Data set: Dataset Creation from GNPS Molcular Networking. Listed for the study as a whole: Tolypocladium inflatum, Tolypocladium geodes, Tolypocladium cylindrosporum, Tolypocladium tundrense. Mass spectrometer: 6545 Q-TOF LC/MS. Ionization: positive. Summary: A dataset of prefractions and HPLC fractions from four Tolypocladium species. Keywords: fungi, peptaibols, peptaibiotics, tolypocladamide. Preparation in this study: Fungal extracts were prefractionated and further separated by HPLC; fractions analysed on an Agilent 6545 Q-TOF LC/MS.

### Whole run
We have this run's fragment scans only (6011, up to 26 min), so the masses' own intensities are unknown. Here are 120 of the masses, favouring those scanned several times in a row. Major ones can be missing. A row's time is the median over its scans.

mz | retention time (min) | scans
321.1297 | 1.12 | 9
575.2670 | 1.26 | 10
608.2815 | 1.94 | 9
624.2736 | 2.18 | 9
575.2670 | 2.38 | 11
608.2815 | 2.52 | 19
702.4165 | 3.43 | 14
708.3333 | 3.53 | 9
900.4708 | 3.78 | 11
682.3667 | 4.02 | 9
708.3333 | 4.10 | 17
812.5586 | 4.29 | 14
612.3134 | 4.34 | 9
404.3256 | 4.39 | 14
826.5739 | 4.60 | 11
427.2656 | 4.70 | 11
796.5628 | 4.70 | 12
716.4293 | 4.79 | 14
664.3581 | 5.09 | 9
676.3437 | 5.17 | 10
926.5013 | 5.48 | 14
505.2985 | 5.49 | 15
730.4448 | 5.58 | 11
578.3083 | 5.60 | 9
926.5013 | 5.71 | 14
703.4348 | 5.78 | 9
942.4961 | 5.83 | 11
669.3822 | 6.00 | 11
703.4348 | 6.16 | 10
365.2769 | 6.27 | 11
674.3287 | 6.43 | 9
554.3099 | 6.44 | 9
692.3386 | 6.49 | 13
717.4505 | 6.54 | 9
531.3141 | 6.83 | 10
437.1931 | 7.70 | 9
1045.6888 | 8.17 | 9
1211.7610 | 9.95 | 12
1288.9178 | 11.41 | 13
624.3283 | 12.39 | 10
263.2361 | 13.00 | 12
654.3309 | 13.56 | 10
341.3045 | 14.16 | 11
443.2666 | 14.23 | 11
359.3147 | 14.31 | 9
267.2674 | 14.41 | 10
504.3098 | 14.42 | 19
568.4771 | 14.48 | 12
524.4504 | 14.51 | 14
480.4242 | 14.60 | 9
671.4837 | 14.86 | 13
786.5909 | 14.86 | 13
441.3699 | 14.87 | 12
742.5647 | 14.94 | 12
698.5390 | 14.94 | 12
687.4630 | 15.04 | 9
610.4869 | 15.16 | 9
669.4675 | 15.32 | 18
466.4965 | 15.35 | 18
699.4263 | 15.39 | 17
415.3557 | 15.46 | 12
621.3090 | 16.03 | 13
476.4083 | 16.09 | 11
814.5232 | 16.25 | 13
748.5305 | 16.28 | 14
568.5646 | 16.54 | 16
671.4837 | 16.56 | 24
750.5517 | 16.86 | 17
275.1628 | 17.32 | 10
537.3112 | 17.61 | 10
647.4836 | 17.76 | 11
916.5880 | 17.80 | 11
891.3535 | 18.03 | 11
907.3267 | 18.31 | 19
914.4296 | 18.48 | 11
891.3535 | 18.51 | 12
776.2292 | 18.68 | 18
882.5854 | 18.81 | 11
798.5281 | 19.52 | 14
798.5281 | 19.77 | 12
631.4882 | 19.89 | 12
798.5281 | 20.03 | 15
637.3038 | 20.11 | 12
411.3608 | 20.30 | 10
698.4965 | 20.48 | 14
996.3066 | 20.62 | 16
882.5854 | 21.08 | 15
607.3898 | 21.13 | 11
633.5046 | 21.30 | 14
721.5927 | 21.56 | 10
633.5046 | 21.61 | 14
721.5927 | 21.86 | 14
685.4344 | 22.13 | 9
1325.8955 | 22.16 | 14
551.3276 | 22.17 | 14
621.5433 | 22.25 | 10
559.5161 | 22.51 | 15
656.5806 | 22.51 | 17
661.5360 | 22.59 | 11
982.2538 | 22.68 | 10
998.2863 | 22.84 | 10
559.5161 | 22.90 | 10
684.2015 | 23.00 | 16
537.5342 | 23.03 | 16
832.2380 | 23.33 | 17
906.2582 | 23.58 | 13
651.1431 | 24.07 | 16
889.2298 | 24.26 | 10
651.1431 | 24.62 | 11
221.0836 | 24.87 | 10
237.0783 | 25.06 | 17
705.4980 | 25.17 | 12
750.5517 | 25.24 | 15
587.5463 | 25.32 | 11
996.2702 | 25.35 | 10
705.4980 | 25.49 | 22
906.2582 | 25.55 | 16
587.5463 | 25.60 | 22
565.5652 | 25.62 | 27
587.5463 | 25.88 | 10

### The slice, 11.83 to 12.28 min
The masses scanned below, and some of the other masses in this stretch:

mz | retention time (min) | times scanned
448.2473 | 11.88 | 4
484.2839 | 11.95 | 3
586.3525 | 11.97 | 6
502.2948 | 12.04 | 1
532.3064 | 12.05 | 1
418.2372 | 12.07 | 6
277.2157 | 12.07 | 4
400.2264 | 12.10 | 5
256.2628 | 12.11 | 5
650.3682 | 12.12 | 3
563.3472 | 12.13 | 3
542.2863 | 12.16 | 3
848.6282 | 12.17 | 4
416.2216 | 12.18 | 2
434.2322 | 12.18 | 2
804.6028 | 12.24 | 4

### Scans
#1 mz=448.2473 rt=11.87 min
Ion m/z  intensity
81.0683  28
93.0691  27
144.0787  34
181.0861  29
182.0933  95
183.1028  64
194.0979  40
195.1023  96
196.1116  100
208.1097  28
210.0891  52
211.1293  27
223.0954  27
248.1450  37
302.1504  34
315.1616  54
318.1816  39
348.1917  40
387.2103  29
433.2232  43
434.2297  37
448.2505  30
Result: By mass alone: 93.0691 C7H9+.

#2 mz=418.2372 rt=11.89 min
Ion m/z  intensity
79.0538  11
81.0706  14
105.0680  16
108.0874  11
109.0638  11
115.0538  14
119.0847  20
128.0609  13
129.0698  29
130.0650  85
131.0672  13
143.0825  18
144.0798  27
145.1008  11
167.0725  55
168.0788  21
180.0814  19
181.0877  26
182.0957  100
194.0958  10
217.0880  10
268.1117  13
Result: Tentative composition C27H32NO3+.
Peaks: m/z 217.0880 C16H11N+•; m/z 194.0958 C14H12N+; m/z 182.0957 C13H12N+; m/z 181.0877 C13H11N+•; m/z 180.0814 C13H10N+; m/z 167.0725 C12H9N+•; m/z 145.1008 C11H13+; m/z 144.0798 C10H10N+; m/z 130.0650 C9H8N+; m/z 129.0698 C10H9+; m/z 128.0609 C10H8+•; m/z 119.0847 C9H11+; m/z 115.0538 C9H7+; m/z 109.0638 C7H9O+; m/z 81.0706 C6H9+; m/z 79.0538 C6H7+

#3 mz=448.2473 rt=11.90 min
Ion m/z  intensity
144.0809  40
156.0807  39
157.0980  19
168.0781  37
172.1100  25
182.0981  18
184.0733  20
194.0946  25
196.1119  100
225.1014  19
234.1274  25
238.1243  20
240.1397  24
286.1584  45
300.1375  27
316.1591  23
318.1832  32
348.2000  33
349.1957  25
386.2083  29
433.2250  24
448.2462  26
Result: By mass alone: 156.0807 C11H10N+, 144.0809 C10H10N+.

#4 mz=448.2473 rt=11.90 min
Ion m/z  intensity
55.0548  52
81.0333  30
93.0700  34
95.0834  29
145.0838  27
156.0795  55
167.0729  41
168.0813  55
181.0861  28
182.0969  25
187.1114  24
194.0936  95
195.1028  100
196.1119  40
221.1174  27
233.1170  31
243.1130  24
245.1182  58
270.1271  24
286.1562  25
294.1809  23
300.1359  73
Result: By mass alone: 93.0700 C7H9+, 55.0548 C4H7+.

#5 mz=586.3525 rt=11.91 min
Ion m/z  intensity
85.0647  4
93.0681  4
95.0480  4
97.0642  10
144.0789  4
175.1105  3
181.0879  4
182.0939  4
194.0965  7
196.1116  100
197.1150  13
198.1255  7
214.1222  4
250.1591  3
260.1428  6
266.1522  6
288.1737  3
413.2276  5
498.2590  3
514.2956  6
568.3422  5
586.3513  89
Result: Tentative composition C37H48NO5+. Likely class: Naphthopyrans.
Peaks: m/z 586.3513 precursor; m/z 568.3422 C37H46NO4+ (H2O lost); m/z 514.2956 C33H40NO4+ (C4H8O lost); m/z 266.1522 C18H20NO+; m/z 260.1428 C19H18N+; m/z 214.1222 C14H16NO+; m/z 196.1116 C14H14N+; m/z 194.0965 C14H12N+; m/z 97.0642 C6H9O+; m/z 95.0480 C6H7O+; m/z 85.0647 C5H9O+

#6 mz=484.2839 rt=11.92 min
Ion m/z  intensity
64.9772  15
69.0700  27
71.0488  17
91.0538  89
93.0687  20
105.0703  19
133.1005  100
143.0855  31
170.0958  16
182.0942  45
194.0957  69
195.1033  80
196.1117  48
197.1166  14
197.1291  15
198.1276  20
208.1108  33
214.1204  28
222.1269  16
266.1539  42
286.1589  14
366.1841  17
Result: Candidate ion formulas, none certain: C32H38NO3+, score 0.50; C25H43NO6P+, score 0.16; C24H42N3O5S+, score 0.09. By mass alone: 170.0958 C12H12N+, 143.0855 C11H11+, 133.1005 C10H13+, 105.0703 C8H9+, 91.0538 C7H7+, 69.0700 C5H9+. Possible markers: 91.0538 (benzyl or tropylium).

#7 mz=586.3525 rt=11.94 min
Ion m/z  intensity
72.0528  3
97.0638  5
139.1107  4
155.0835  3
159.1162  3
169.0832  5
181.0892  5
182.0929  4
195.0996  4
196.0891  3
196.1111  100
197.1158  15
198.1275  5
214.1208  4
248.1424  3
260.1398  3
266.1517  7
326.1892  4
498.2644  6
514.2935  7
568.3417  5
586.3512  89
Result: Tentative composition C37H48NO5+.
Peaks: m/z 586.3512 precursor; m/z 568.3417 C37H46NO4+ (H2O lost); m/z 514.2935 C33H40NO4+ (C4H8O lost); m/z 498.2644 C32H36NO4+ (C5H12O lost); m/z 198.1275 C14H16N+; m/z 196.1111 C14H14N+; m/z 97.0638 C6H9O+

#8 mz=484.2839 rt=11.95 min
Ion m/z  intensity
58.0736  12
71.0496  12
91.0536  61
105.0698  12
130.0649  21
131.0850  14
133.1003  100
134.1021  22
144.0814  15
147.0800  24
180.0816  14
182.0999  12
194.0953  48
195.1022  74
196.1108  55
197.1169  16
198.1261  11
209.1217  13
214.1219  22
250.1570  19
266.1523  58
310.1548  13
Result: Candidate ion formulas, none certain: C32H38NO3+, score 0.52; C24H42N3O5S+, score 0.12. The first would be C32H37NO3 as [M+H]+. Assuming C32H38NO3+: assigned ions: 266.1523 C18H20NO+, 214.1219 C14H16NO+, 196.1108 C14H14N+, 195.1022 C11H15O3+, 194.0953 C14H12N+, 180.0816 C13H10N+, 147.0800 C10H11O+, 144.0814 C10H10N+, 133.1003 C10H13+, 131.0850 C10H11+, 130.0649 C9H8N+, 105.0698 C8H9+, 91.0536 C7H7+, 71.0496 C4H7O+.

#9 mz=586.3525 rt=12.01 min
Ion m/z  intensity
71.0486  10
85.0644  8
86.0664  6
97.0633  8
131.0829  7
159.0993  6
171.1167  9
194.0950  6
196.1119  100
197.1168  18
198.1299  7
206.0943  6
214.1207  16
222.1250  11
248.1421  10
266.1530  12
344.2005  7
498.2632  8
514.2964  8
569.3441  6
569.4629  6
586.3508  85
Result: Tentative composition C37H48NO5+. Likely class: Naphthopyrans.
Peaks: m/z 586.3508 precursor; m/z 514.2964 C33H40NO4+ (C4H8O lost); m/z 498.2632 C32H36NO4+ (C5H12O lost); m/z 344.2005 C24H26NO+; m/z 266.1530 C18H20NO+; m/z 248.1421 C18H18N+; m/z 222.1250 C13H18O3+•; m/z 196.1119 C14H14N+; m/z 194.0950 C14H12N+; m/z 171.1167 C13H15+; m/z 85.0644 C5H9O+; m/z 71.0486 C4H7O+

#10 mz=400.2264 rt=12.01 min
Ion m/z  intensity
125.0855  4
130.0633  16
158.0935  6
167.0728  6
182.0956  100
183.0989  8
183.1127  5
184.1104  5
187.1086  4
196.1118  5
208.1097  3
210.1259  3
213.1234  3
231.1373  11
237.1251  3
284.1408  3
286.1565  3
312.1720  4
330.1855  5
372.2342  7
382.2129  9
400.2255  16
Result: Tentative composition C27H30NO2+.
Peaks: m/z 400.2255 precursor; m/z 330.1855 C23H24NO+ (C4H6O lost); m/z 231.1373 C15H19O2+; m/z 196.1118 C14H14N+; m/z 182.0956 C13H12N+

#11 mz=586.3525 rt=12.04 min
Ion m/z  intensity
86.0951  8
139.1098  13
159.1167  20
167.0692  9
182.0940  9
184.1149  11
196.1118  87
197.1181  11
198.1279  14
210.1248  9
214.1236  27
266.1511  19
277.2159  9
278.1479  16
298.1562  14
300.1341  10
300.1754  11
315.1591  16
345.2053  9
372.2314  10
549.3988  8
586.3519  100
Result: By mass alone: 159.1167 C12H15+.

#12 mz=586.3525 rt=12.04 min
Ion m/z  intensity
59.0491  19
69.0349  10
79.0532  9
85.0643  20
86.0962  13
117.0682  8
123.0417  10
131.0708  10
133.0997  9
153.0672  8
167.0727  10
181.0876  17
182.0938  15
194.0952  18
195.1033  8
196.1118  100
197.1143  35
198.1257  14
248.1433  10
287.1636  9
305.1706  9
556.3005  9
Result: By mass alone: 131.0708 C6H11O3+, 86.0962 C5H12N+, 59.0491 C3H7O+.

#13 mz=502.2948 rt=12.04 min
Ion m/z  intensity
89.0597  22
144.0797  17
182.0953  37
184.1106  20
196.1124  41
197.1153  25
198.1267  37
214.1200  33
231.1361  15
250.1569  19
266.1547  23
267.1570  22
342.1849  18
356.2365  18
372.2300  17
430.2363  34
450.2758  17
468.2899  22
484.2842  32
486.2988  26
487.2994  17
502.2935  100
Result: Tentative composition C32H40NO4+.
Peaks: m/z 502.2935 precursor; m/z 484.2842 C32H38NO3+ (H2O lost); m/z 430.2363 C28H32NO3+ (C4H8O lost); m/z 372.2300 C26H30NO+; m/z 356.2365 C26H30N+; m/z 342.1849 C24H24NO+; m/z 267.1570 C15H23O4+; m/z 266.1547 C18H20NO+; m/z 250.1569 C15H22O3+•; m/z 198.1267 C14H16N+; m/z 196.1124 C14H14N+; m/z 182.0953 C13H12N+; m/z 144.0797 C10H10N+

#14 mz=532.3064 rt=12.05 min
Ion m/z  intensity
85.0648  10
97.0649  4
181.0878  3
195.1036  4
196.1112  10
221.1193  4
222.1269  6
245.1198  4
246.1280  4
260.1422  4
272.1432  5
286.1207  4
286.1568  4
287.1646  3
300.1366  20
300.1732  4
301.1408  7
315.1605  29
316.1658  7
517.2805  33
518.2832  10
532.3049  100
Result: Candidate ion formulas, none certain: C33H42NO5+, score 0.17. By mass alone: 97.0649 C6H9O+.

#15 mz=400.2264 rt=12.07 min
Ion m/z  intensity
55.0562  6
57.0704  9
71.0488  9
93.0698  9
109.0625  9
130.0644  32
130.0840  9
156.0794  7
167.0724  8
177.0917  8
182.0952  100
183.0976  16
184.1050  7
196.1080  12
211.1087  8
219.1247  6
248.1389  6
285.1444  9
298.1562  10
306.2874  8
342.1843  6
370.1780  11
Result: Tentative composition C27H30NO2+.
Peaks: m/z 370.1780 C25H24NO2+ (C2H6 lost); m/z 342.1843 C24H24NO+ (C3H6O lost); m/z 182.0952 C13H12N+; m/z 177.0917 C11H13O2+; m/z 130.0644 C9H8N+; m/z 93.0698 C7H9+; m/z 71.0488 C4H7O+; m/z 57.0704 C4H9+

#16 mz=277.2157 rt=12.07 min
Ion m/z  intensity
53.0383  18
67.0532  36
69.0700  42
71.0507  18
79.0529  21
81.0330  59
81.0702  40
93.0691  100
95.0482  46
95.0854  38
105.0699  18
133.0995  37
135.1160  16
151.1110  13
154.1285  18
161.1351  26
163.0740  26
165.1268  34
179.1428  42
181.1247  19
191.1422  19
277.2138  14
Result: The ion is C18H29O2+.
Peaks: m/z 277.2138 precursor; m/z 191.1422 C13H19O+ (C5H10O lost); m/z 179.1428 C12H19O+ (C6H10O lost); m/z 165.1268 C11H17O+; m/z 151.1110 C10H15O+; m/z 135.1160 C10H15+; m/z 105.0699 C8H9+; m/z 95.0854 C7H11+; m/z 95.0482 C6H7O+; m/z 93.0691 C7H9+; m/z 81.0702 C6H9+; m/z 81.0330 C5H5O+; m/z 69.0700 C5H9+; m/z 67.0532 C5H7+; m/z 53.0383 C4H5+

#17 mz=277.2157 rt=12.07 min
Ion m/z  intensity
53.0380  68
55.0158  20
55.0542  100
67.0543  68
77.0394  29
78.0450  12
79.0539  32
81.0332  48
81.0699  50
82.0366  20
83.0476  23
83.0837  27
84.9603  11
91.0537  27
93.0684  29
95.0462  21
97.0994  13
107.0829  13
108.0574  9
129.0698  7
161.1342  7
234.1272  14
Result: Likely formula C18H28O2 ([M+H]+, ion C18H29O2+).
Peaks: m/z 129.0698 C10H9+; m/z 91.0537 C7H7+; m/z 81.0699 C6H9+; m/z 81.0332 C5H5O+; m/z 79.0539 C6H7+; m/z 77.0394 C6H5+; m/z 67.0543 C5H7+; m/z 55.0542 C4H7+; m/z 53.0380 C4H5+

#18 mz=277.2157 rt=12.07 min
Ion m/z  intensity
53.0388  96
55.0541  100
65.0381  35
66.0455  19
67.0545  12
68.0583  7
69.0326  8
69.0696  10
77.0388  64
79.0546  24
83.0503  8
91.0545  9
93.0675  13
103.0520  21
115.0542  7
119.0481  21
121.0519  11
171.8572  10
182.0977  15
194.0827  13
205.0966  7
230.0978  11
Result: The ion is C18H29O2+.
Peaks: m/z 119.0481 C8H7O+; m/z 115.0542 C9H7+; m/z 91.0545 C7H7+; m/z 79.0546 C6H7+; m/z 77.0388 C6H5+; m/z 69.0696 C5H9+; m/z 69.0326 C4H5O+; m/z 67.0545 C5H7+; m/z 65.0381 C5H5+; m/z 55.0541 C4H7+; m/z 53.0388 C4H5+

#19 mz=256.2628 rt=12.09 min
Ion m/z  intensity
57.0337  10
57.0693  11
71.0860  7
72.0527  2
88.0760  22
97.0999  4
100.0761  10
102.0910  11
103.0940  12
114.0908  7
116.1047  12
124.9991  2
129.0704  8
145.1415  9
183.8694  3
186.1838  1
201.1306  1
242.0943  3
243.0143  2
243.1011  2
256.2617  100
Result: Likely formula C16H33NO ([M+H]+, ion C16H34NO+).
Structure candidates for C16H33NO [M+H]+, most likely first: 0.11 Palmitamide, CCCCCCCCCCCCCCCC(N)=O; 0.89 not listed
Peaks: m/z 256.2617 precursor; m/z 186.1838 C11H24NO+ (C5H10 lost); m/z 114.0908 C6H12NO+; m/z 102.0910 C5H12NO+; m/z 100.0761 C5H10NO+; m/z 88.0760 C4H10NO+; m/z 71.0860 C5H11+; m/z 57.0693 C4H9+; m/z 57.0337 C3H5O+

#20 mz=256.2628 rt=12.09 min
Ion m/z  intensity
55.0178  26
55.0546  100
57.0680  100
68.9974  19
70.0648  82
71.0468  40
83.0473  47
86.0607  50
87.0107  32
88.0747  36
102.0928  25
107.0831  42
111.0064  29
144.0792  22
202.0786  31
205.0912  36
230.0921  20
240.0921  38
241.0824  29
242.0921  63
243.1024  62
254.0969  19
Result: Tentative composition C16H34NO+. Much of the strong signal is not assigned to this ion.

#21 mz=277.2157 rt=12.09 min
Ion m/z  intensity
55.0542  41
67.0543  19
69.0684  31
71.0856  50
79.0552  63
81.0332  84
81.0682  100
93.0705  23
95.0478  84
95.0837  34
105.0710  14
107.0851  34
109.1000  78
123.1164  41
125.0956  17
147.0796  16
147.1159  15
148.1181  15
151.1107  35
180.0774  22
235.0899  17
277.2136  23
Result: The ion is C18H29O2+.
Peaks: m/z 277.2136 precursor; m/z 151.1107 C10H15O+; m/z 147.1159 C11H15+; m/z 147.0796 C10H11O+; m/z 125.0956 C8H13O+; m/z 123.1164 C9H15+; m/z 109.1000 C8H13+; m/z 107.0851 C8H11+; m/z 93.0705 C7H9+; m/z 81.0332 C5H5O+; m/z 71.0856 C5H11+; m/z 67.0543 C5H7+; m/z 55.0542 C4H7+

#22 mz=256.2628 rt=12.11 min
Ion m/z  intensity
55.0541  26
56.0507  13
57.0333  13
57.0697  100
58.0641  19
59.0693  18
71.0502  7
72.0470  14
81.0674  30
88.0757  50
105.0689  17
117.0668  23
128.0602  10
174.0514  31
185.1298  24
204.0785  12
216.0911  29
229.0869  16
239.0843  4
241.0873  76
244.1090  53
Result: Tentative composition C16H34NO+. Much of the strong signal is not assigned to this ion.

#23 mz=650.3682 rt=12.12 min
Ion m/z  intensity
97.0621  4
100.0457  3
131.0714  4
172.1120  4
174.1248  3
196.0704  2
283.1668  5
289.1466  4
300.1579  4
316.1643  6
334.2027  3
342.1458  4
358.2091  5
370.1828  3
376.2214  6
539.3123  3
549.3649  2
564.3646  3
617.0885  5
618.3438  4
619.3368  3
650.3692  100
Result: Mass differences fit CH4O to 618.3438. By mass alone: 172.1120 C12H14N+.

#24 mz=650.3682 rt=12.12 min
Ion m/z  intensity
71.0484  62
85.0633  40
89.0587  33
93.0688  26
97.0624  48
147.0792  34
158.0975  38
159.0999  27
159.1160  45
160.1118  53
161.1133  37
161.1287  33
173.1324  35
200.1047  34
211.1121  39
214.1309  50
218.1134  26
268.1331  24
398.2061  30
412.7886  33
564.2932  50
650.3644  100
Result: By mass alone: 173.1324 C13H17+, 160.1118 C11H14N+, 159.1160 C12H15+, 89.0587 C4H9O2+. Possible markers: 89.0587 (polyethylene glycol unit).

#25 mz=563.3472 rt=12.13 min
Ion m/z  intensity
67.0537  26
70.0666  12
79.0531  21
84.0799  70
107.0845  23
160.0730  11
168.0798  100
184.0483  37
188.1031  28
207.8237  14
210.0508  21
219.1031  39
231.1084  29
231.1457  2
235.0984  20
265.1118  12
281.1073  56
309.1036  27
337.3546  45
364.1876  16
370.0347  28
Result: Candidate ion formulas, none certain: C34H47N2O5+, score 0.15. By mass alone: 107.0845 C8H11+, 84.0799 C5H10N+, 67.0537 C5H7+. Possible markers: 84.0799 (lysine or pipecolate immonium).

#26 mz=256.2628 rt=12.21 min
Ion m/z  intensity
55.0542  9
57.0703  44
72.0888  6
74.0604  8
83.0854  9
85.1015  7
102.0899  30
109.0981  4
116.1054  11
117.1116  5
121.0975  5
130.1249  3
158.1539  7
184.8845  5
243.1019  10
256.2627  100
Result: Likely formula C16H33NO ([M+H]+, ion C16H34NO+).
Structure candidates for C16H33NO [M+H]+, most likely first: 0.24 Palmitamide, CCCCCCCCCCCCCCCC(N)=O; 0.05 amylamine-C11:0, CCCCCCCCCCC(=O)NCCCCC; 0.71 not listed
Peaks: m/z 256.2627 precursor; m/z 158.1539 C9H20NO+ (C7H14 lost); m/z 85.1015 C6H13+; m/z 83.0854 C6H11+; m/z 74.0604 C3H8NO+; m/z 57.0703 C4H9+; m/z 55.0542 C4H7+

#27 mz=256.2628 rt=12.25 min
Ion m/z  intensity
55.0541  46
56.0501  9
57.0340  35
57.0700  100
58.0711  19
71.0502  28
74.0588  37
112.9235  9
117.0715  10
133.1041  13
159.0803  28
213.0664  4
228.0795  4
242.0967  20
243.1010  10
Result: The ion is C16H34NO+.
Peaks: m/z 57.0700 C4H9+; m/z 57.0340 C3H5O+; m/z 56.0501 C3H6N+; m/z 55.0541 C4H7+

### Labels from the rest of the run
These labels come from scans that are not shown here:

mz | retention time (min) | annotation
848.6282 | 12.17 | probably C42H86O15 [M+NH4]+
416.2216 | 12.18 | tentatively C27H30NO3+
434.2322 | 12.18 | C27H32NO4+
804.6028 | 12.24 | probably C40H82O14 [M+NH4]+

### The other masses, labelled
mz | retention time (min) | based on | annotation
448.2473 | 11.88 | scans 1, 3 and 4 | unknown
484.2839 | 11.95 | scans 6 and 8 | unknown
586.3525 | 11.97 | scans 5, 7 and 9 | tentatively C37H48NO5+
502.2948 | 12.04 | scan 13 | tentatively C32H40NO4+
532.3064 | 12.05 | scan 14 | unknown
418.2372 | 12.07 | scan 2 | tentatively C27H32NO3+
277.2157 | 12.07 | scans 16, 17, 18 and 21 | probably C18H28O2 [M+H]+
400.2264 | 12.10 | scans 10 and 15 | tentatively C27H30NO2+
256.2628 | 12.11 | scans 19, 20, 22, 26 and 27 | probably C16H33NO [M+H]+
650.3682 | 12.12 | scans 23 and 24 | unknown
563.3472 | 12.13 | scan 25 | unknown
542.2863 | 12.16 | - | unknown